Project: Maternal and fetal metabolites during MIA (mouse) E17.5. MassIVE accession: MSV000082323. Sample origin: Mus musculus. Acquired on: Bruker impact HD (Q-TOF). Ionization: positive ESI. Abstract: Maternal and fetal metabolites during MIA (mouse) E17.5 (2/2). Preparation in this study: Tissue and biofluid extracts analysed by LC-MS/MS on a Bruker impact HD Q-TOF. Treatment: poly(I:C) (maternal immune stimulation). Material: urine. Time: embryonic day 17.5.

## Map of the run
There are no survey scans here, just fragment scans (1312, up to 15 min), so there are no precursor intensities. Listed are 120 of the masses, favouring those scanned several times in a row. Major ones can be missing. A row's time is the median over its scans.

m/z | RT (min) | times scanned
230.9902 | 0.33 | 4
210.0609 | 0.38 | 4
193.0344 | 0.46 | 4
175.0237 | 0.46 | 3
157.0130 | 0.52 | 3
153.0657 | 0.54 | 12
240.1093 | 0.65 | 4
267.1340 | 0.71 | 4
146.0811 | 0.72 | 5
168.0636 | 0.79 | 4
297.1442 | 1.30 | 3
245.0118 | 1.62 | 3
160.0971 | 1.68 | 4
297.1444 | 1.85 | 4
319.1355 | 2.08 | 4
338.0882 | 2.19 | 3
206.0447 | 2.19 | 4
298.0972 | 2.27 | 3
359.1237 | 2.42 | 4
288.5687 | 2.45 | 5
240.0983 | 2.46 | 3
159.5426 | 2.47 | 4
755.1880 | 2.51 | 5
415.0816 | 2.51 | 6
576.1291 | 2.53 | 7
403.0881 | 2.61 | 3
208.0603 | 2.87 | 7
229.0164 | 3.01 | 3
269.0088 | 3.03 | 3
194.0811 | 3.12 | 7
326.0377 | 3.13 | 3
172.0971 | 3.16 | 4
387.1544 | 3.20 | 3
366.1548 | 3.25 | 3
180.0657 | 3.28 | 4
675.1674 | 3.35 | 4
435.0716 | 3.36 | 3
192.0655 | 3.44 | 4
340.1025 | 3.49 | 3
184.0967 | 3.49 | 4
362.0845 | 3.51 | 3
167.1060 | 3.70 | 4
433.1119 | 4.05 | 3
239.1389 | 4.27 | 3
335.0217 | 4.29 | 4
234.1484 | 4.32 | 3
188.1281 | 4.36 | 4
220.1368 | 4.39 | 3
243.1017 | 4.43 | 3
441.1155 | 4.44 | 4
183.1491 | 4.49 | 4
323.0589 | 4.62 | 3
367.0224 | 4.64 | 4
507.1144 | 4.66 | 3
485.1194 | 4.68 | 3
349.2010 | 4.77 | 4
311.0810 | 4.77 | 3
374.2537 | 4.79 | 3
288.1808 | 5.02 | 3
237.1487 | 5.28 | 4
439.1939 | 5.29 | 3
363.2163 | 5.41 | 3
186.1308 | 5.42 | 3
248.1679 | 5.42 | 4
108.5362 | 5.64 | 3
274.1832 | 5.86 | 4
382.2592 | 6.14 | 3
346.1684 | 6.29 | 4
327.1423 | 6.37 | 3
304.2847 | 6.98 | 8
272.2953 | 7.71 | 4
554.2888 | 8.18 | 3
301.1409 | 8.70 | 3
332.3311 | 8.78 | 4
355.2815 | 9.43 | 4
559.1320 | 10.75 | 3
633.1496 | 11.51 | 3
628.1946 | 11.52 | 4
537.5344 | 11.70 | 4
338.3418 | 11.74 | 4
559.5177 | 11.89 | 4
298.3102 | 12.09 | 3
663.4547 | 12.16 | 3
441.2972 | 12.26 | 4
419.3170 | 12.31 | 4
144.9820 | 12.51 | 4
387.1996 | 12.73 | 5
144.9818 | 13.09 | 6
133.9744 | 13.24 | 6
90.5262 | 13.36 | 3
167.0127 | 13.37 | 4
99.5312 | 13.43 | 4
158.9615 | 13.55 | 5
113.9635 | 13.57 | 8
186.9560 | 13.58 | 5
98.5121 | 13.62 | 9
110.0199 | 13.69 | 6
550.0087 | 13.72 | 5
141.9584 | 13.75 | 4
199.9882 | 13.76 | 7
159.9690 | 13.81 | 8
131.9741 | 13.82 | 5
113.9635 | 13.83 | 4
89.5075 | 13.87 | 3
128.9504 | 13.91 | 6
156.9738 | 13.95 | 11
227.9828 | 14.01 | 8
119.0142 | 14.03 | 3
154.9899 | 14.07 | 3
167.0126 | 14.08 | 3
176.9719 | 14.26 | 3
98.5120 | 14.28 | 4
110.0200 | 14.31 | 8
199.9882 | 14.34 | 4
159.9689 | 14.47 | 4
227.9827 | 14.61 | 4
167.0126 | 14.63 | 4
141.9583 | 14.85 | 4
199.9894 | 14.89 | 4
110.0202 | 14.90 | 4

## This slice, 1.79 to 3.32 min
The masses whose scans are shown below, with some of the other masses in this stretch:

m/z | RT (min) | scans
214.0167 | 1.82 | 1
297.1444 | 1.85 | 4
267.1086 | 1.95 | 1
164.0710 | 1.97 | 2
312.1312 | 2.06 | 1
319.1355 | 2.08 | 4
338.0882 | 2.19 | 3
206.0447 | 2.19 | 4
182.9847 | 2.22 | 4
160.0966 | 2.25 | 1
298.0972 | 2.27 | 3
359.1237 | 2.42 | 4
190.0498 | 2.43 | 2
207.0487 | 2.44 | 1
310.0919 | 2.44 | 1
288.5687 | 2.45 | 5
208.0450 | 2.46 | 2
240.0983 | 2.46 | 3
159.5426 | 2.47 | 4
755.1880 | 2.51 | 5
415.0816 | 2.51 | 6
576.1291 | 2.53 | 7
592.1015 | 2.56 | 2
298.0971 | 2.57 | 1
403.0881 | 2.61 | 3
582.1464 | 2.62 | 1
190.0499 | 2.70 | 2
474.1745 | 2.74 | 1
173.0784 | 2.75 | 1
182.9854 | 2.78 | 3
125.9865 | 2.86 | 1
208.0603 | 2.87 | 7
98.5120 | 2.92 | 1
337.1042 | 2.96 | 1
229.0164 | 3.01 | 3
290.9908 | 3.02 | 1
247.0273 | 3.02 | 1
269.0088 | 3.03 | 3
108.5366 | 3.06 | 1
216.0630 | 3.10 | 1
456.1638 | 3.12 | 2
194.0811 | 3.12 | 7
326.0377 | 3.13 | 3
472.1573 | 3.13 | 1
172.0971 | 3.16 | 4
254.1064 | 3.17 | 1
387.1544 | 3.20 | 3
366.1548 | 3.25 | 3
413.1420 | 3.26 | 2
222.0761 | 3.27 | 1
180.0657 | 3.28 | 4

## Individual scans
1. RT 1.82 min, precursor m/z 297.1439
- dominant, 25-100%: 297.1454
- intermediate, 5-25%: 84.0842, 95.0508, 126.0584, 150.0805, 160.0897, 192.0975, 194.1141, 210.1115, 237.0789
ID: Tentative composition C14H21N2O5+. The call may need more than this one scan.

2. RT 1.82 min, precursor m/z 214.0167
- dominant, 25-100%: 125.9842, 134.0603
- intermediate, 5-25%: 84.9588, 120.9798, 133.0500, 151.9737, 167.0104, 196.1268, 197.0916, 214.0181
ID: Likely formula C8H7NO4S ([M+H]+, ion C8H8NO4S+). A better scan would help confirm this. Estimated probability 0.79.
Possible structures for C8H7NO4S [M+H]+ (probability): 0.39 Indoxyl sulfate, O=S(=O)(O)Oc1c[nH]c2ccccc12; 0.61 something else
Fragment ions: 214.0181: C8H8NO4S+ (precursor); 134.0603: C8H8NO+ (loss of SO3)

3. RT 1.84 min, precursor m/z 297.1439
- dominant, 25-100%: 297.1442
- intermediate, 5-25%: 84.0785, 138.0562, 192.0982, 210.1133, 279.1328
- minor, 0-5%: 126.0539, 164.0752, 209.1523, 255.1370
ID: Neutral losses: H2O to 279.1328.

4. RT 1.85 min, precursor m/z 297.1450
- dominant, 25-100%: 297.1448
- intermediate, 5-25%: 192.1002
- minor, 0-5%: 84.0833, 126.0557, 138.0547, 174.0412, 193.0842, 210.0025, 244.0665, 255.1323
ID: Tentative composition C14H21N2O5+. The call may need more than this one scan.

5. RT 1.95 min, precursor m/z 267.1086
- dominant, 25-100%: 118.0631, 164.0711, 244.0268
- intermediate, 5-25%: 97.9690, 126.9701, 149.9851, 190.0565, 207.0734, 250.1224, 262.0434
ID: Tentative composition C11H15N4O4+. Some main peaks are unassigned, so the spectrum may be mixed.

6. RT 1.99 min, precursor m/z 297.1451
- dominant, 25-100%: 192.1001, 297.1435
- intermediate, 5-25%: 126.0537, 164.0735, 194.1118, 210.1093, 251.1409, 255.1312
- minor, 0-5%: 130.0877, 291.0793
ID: Tentative composition C14H21N2O5+.

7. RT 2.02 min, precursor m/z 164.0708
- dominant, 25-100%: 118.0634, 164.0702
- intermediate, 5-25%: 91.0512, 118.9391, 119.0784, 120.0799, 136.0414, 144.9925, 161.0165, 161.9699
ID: Likely formula C9H9NO2 ([M+H]+, ion C9H10NO2+).

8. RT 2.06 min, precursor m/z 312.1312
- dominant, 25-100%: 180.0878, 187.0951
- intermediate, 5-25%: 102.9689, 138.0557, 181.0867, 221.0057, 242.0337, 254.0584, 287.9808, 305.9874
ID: Neutral losses: C5H8O4 to 180.0878.

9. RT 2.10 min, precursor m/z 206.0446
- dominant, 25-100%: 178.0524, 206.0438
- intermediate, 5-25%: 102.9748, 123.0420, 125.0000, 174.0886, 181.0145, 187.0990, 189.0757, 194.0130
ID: Ion formula C10H8NO4+; adduct and structure open. A better scan would help confirm this.

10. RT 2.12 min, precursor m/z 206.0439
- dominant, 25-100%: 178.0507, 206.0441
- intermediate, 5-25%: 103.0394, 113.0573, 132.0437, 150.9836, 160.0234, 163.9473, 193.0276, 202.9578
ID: Likely formula C10H7NO4 ([M+H]+, ion C10H8NO4+).

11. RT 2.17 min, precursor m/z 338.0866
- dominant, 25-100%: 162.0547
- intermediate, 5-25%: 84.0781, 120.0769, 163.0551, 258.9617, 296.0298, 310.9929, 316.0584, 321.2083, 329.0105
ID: Neutral losses: C6H8O6 to 162.0547. Formula candidates: C15H16NO8+, score 0.53.

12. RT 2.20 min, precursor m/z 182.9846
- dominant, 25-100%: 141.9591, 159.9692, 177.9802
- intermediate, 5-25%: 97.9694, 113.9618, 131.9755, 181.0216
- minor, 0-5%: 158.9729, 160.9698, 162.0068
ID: Likely inorganic or metal-containing ion. Estimated probability 0.80.

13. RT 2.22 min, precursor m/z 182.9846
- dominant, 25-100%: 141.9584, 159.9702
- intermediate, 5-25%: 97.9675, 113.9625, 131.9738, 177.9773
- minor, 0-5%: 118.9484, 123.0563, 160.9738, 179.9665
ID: Likely inorganic or metal-containing ion. Estimated probability 0.80.

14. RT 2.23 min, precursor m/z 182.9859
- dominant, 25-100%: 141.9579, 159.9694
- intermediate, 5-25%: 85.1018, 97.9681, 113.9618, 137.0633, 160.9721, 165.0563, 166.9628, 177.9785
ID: Likely inorganic or metal-containing ion. Estimated probability 0.80.

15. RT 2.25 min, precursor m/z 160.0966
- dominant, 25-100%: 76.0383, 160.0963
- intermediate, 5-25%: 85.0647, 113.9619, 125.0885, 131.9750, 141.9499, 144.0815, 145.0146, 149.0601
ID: Likely formula C7H13NO3 ([M+H]+, ion C7H14NO3+). Estimated probability 0.91.
Fragment ions: 160.0963: C7H14NO3+ (precursor); 85.0647: C5H9O+ (loss of C2H5NO2); 76.0383: C2H6NO2+ (loss of C5H8O)

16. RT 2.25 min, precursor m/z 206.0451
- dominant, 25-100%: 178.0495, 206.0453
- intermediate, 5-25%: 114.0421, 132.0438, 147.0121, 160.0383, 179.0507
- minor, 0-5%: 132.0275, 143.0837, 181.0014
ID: Likely formula C10H7NO4 ([M+H]+, ion C10H8NO4+). A better scan would help confirm this. Estimated probability 0.73.
Possible structures for C10H7NO4 [M+H]+ (probability): 0.35 xanthurenic acid, O=C(O)c1cc(O)c2cccc(O)c2n1; 0.05 6-hydroxykynurenic acid, O=C(O)c1cc(=O)c2cc(O)ccc2[nH]1; 0.60 something else
Fragment ions: 206.0453: C10H8NO4+ (precursor); 178.0495: C9H8NO3+ (loss of CO); 160.0383: C9H6NO2+ (loss of CH2O2); 132.0438: C8H6NO+ (loss of C2H2O3)

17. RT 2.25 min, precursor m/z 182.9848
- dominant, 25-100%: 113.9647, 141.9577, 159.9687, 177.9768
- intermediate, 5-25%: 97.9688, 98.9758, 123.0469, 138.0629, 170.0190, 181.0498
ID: Likely inorganic or metal-containing ion. Estimated probability 0.80.

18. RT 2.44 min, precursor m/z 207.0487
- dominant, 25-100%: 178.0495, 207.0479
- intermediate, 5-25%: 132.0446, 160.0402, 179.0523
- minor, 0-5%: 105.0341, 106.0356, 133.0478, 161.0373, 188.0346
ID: Likely formula C10H7NO4 ([M+H]+, ion C10H8NO4+). What was isolated is the M+1 isotope of that ion. Estimated probability 0.88.

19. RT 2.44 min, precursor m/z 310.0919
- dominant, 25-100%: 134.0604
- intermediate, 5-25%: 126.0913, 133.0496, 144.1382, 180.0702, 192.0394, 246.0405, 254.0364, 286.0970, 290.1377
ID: Likely formula C14H15NO7 ([M+H]+, ion C14H16NO7+). Estimated probability 0.81.
Fragment ions: 246.0405: C12H8NO5+; 134.0604: C8H8NO+ (loss of C6H8O6); 133.0496: C5H9O4+ (loss of C9H7NO3); 126.0913: C7H12NO+ (loss of C7H4O6)

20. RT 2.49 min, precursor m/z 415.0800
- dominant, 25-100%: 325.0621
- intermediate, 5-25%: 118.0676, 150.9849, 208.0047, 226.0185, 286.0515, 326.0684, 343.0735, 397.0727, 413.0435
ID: Formula candidates: C16H19N2O9S+, score 0.56. If right, neutral C16H18N2O9S, [M+H]+. Under C16H19N2O9S+: fragment formulas: 397.0727 C16H17N2O8S+, 286.0515 C15H12NO3S+, 118.0676 C5H12NS+.

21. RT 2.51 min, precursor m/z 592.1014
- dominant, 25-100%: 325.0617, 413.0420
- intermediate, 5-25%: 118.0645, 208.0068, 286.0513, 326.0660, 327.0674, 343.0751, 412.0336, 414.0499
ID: Formula candidates: C22H26NO16S+, score 0.11.

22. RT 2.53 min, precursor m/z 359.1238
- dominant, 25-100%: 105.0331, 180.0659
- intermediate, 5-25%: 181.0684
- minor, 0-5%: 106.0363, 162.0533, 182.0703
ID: Ion formula C18H19N2O6+; adduct and structure open. Estimated probability 0.99. Class: Benzene and substituted derivatives.
Fragment ions: 180.0659: C9H10NO3+ (loss of C9H9NO3); 105.0331: C7H5O+

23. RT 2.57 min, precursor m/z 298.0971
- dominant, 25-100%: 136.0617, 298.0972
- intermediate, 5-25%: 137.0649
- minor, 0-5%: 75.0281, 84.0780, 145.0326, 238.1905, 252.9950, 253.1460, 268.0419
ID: [M+H]+ of C11H15N5O3S; best candidate, uncertain: 5'-methylthioadenosine, CSCC1OC(n2cnc3c(N)ncnc32)C(O)C1O. A better scan would help confirm this. Estimated probability 0.68.
Possible structures for C11H15N5O3S [M+H]+ (probability): 0.68 5'-methylthioadenosine, CSCC1OC(n2cnc3c(N)ncnc32)C(O)C1O; 0.32 something else
Fragment ions: 298.0972: C11H16N5O3S+ (precursor); 136.0617: C5H6N5+ (loss of C6H10O3S)

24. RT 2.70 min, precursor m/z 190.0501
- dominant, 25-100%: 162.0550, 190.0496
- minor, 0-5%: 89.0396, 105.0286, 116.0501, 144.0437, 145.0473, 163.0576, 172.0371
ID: [M+H]+ of C10H7NO3; best candidate, uncertain: Kynurenic acid, O=C(O)c1cc(=O)c2ccccc2[nH]1. Estimated probability 0.69. Class: Quinolines and derivatives.
Possible structures for C10H7NO3 [M+H]+ (probability): 0.69 Kynurenic acid, O=C(O)c1cc(=O)c2ccccc2[nH]1; 0.05 8-hydroxy-2-quinolinecarboxylic acid, O=C(O)c1ccc2cccc(O)c2n1; 0.26 something else
Fragment ions: 190.0496: C10H8NO3+ (precursor); 162.0550: C9H8NO2+ (loss of CO); 144.0437: C9H6NO+ (loss of CH2O2)

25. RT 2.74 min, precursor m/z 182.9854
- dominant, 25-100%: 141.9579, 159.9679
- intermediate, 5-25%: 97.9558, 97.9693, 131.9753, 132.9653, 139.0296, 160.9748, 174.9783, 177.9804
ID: Likely inorganic or metal-containing ion. Estimated probability 0.80.

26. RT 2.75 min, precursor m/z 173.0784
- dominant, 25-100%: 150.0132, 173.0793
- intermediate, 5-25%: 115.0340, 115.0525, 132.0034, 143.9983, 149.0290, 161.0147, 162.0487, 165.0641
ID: Tentative composition C6H14NaO4+. This ion alone may not settle the call.

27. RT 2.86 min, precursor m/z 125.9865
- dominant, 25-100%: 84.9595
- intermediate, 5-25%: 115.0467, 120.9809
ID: Probably not a sample metabolite as such: calcium adduct ion, CaC3H4NO2+. A better scan would help confirm this. Estimated probability 0.71.

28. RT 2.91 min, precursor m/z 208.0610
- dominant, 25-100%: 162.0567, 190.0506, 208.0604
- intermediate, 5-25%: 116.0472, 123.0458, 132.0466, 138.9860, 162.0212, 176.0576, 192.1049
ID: Likely formula C10H9NO4 ([M+H]+, ion C10H10NO4+).

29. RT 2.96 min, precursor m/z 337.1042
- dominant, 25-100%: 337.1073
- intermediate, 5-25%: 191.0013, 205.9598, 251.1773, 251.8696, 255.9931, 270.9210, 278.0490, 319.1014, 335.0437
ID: Tentative composition C18H18NaO5+. This ion alone may not settle the call.

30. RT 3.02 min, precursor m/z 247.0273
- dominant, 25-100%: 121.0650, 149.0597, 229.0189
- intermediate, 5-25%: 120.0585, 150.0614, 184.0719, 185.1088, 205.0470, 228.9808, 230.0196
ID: Tentative composition C9H11O6S+. This ion alone may not settle the call. Estimated probability 0.76.
Fragment ions: 149.0597: C9H9O2+ (loss of H2O4S); 121.0650: C8H9O+ (loss of CH2O5S)

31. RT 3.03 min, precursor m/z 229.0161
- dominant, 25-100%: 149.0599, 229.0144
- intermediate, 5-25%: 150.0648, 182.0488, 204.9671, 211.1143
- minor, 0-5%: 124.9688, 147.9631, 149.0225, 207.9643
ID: Tentative composition C9H9O5S+. This ion alone may not settle the call. Estimated probability 0.78.
Fragment ions: 229.0144: C9H9O5S+ (precursor); 149.0599: C9H9O2+ (loss of SO3); 149.0225: C8H5O3+ (loss of CH4O2S)

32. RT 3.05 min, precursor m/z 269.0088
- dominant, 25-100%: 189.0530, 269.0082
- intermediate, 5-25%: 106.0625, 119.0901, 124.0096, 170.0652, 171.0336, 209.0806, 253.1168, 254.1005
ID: Tentative composition C9H10NaO6S+. A better scan would help confirm this. Estimated probability 0.90.
Fragment ions: 269.0082: C9H10NaO6S+ (precursor); 189.0530: C9H10NaO3+ (loss of SO3)

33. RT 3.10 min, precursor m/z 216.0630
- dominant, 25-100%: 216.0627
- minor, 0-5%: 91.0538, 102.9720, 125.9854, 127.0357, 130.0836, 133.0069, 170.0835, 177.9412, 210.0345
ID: Ion formula C10H11NNaO3+; adduct and structure open. This ion alone may not settle the call.

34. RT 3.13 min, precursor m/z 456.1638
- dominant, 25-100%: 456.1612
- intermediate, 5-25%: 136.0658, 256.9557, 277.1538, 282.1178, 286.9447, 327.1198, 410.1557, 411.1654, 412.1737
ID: Tentative composition C20H22N7O6+. A better scan would help confirm this. Estimated probability 0.85.
Fragment ions: 456.1612: C20H22N7O6+ (precursor); 412.1737: C19H22N7O4+ (loss of CO2); 410.1557: C19H20N7O4+ (loss of CH2O2); 327.1198: C15H15N6O3+ (loss of C5H7NO3)

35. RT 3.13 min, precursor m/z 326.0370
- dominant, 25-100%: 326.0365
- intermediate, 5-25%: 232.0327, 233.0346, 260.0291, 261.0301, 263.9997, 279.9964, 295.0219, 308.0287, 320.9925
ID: [M+H]+ of C11H11N5O3S2, probably Urothion, CSc1c(C(O)CO)sc2nc3nc(N)[nH]c(=O)c3nc12. Estimated probability 0.72. Class: Pteridines and derivatives.
Possible structures for C11H11N5O3S2 [M+H]+ (probability): 0.72 Urothion, CSc1c(C(O)CO)sc2nc3nc(N)[nH]c(=O)c3nc12; 0.28 something else
Fragment ions: 326.0365: C11H12N5O3S2+ (precursor); 308.0287: C11H10N5O2S2+ (loss of H2O); 279.9964: C9H6N5O2S2+ (loss of C2H6O); 263.9997: C9H6N5OS2+ from *c1sc2nc3nc(N)[nH]c(=O)c3nc2c1SC

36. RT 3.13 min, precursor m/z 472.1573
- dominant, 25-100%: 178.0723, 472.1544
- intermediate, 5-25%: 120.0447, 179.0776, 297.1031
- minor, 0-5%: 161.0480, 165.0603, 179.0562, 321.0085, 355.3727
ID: [M+H]+ of C20H21N7O7; best candidate, uncertain: 10-Formyldihydrofolate, Nc1nc2c(c(=O)[nH]1)N=C(CN(C=O)c1ccc(C(=O)NC(CCC(=O)O)C(=O)O)cc1)CN2. Estimated probability 0.54. Class: Carboxylic acids and derivatives.
Possible structures for C20H21N7O7 [M+H]+ (probability): 0.54 10-Formyldihydrofolate, Nc1nc2c(c(=O)[nH]1)N=C(CN(C=O)c1ccc(C(=O)NC(CCC(=O)O)C(=O)O)cc1)CN2; 0.05 Nc1nc2c(c(=O)[nH]1)N=C(CNc1ccc(C(=O)NC(CCC(=O)OC=O)C(=O)O)cc1)CN2; 0.41 something else
Fragment ions: 472.1544: C20H22N7O7+ (precursor); 120.0447: C7H6NO+

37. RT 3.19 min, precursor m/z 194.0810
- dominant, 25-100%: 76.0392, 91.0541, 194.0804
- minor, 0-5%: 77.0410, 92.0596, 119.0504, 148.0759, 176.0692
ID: Putatively Phenylacetylglycine (C10H11NO3, [M+H]+): O=C(O)CNC(=O)Cc1ccccc1 Isomers are not excluded. (Carboxylic acids and derivatives).
Fragment ions: 194.0804: C10H12NO3+ (precursor); 176.0692: C10H10NO2+ (loss of H2O); 91.0541: C7H7+ benzyl/tropylium; 76.0392: C2H6NO2+ (loss of C8H6O)

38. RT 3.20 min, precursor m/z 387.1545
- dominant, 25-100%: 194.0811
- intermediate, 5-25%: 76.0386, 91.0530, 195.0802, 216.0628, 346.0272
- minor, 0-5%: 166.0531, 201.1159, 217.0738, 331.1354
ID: Appears at about the same time as scan 37, and the two masses fit one molecule, C10H11NO3, as [M+H]+ there and [2M+H]+ here. So this ion is probably C20H23N2O6+.
Fragment ions: 195.0802: C14H11O+ (loss of C6H12N2O5); 194.0811: C10H12NO3+ (loss of C10H11NO3); 91.0530: C7H7+; 76.0386: C2H6NO2+

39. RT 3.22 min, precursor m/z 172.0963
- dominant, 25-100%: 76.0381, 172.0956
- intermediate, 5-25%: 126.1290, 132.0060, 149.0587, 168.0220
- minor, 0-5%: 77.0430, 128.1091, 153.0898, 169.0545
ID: Tentative composition C8H14NO3+.

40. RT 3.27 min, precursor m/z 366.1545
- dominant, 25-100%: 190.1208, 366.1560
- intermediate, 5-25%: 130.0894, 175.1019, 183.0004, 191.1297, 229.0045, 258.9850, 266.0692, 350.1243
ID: Tentative composition C18H24NO7+. Estimated probability 0.61.
Fragment ions: 366.1560: C18H24NO7+ (precursor); 350.1243: C17H20NO7+ (loss of CH4)

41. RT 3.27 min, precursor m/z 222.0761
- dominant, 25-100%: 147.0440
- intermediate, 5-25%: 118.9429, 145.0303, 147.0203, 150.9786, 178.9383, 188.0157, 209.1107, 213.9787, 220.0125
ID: Tentative composition C11H12NO4+. Estimated probability 0.64.
Fragment ions: 147.0440: C9H7O2+ (loss of C2H5NO2)

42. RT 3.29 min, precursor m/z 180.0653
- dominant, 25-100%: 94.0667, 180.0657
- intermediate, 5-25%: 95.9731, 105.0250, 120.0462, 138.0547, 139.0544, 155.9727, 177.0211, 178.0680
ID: Ion formula C9H10NO3+; adduct and structure open.

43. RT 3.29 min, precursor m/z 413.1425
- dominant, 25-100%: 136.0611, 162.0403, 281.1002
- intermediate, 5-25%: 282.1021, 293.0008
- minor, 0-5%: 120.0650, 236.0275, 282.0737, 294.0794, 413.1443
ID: Likely N6-Threonylcarbamoyladenosine, CC(O)C(NC(=O)Nc1ncnc2c1ncn2C1OC(CO)C(O)C1O)C(=O)O or a close isomer (C15H20N6O8, [M+H]+). Estimated probability 0.90. Class: Purine nucleosides.
Possible structures for C15H20N6O8 [M+H]+ (probability): 0.42 N6-Threonylcarbamoyladenosine, CC(O)C(NC(=O)Nc1ncnc2c1ncn2C1OC(CO)C(O)C1O)C(=O)O; 0.58 something else
Fragment ions: 413.1443: C15H21N6O8+ (precursor); 281.1002: C10H13N6O4+ (loss of C5H8O4)

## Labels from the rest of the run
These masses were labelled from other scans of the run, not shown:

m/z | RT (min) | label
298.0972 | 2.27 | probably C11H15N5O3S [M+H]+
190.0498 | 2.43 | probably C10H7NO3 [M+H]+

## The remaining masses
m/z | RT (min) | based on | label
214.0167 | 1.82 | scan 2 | probably C8H7NO4S [M+H]+
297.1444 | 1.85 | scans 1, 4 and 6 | tentatively C14H21N2O5+
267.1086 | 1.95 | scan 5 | tentatively C11H15N4O4+ (the spectrum may be mixed)
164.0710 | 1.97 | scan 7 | probably C9H9NO2 [M+H]+
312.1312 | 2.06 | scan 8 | not assigned
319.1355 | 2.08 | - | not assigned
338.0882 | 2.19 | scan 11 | not assigned
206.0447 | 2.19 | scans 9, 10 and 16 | probably C10H7NO4 [M+H]+
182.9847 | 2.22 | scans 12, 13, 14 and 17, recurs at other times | probably an inorganic or metal-containing ion (perhaps background, or a peak's tail)
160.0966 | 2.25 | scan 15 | probably C7H13NO3 [M+H]+
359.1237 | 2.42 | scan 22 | C18H19N2O6+
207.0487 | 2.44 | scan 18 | perhaps an isotope peak of C10H8NO4+
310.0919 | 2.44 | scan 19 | probably C14H15NO7 [M+H]+
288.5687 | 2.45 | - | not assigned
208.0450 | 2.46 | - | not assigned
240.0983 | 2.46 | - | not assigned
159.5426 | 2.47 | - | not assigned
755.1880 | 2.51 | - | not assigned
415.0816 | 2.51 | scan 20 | not assigned
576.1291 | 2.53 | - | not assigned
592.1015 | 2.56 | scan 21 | not assigned
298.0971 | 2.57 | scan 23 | tentatively 5'-methylthioadenosine, C11H15N5O3S [M+H]+
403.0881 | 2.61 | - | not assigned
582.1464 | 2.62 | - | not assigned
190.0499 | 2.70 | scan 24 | tentatively Kynurenic acid, C10H7NO3 [M+H]+
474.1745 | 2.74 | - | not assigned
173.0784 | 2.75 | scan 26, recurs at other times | tentatively C6H14NaO4+ (perhaps background, or a peak's tail)
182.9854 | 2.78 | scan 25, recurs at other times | probably an inorganic or metal-containing ion (perhaps background, or a peak's tail)
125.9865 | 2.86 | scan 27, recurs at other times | probably a calcium adduct ion (perhaps background, or a peak's tail)
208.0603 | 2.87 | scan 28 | probably C10H9NO4 [M+H]+
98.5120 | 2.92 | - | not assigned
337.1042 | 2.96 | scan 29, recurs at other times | tentatively C18H18NaO5+ (perhaps background, or a peak's tail)
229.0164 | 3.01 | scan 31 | tentatively C9H9O5S+
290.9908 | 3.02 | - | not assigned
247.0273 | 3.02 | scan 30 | tentatively C9H11O6S+
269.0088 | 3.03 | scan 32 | tentatively C9H10NaO6S+
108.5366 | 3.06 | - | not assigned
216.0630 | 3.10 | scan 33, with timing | probably [M+Na]+ of the molecule that gives 194.0811 (putatively Phenylacetylglycine)
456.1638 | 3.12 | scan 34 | tentatively C20H22N7O6+
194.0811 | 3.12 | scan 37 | putatively Phenylacetylglycine, C10H11NO3 [M+H]+
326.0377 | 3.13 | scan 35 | likely Urothion, C11H11N5O3S2 [M+H]+
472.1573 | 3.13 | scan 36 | tentatively 10-Formyldihydrofolate, C20H21N7O7 [M+H]+
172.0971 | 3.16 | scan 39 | tentatively C8H14NO3+
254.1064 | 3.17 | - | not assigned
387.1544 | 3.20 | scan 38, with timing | probably [2M+H]+ of the molecule that gives 194.0811 (putatively Phenylacetylglycine)
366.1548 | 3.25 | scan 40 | tentatively C18H24NO7+
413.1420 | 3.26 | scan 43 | likely N6-Threonylcarbamoyladenosine or an isomer, C15H20N6O8 [M+H]+
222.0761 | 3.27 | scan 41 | tentatively C11H12NO4+
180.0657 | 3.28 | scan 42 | probably C9H10NO3+

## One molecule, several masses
- At 3.12 min, 3 masses probably come from one molecule, putatively Phenylacetylglycine (C10H11NO3): 194.0811 [M+H]+, 216.0630 [M+Na]+ and 387.1544 [2M+H]+.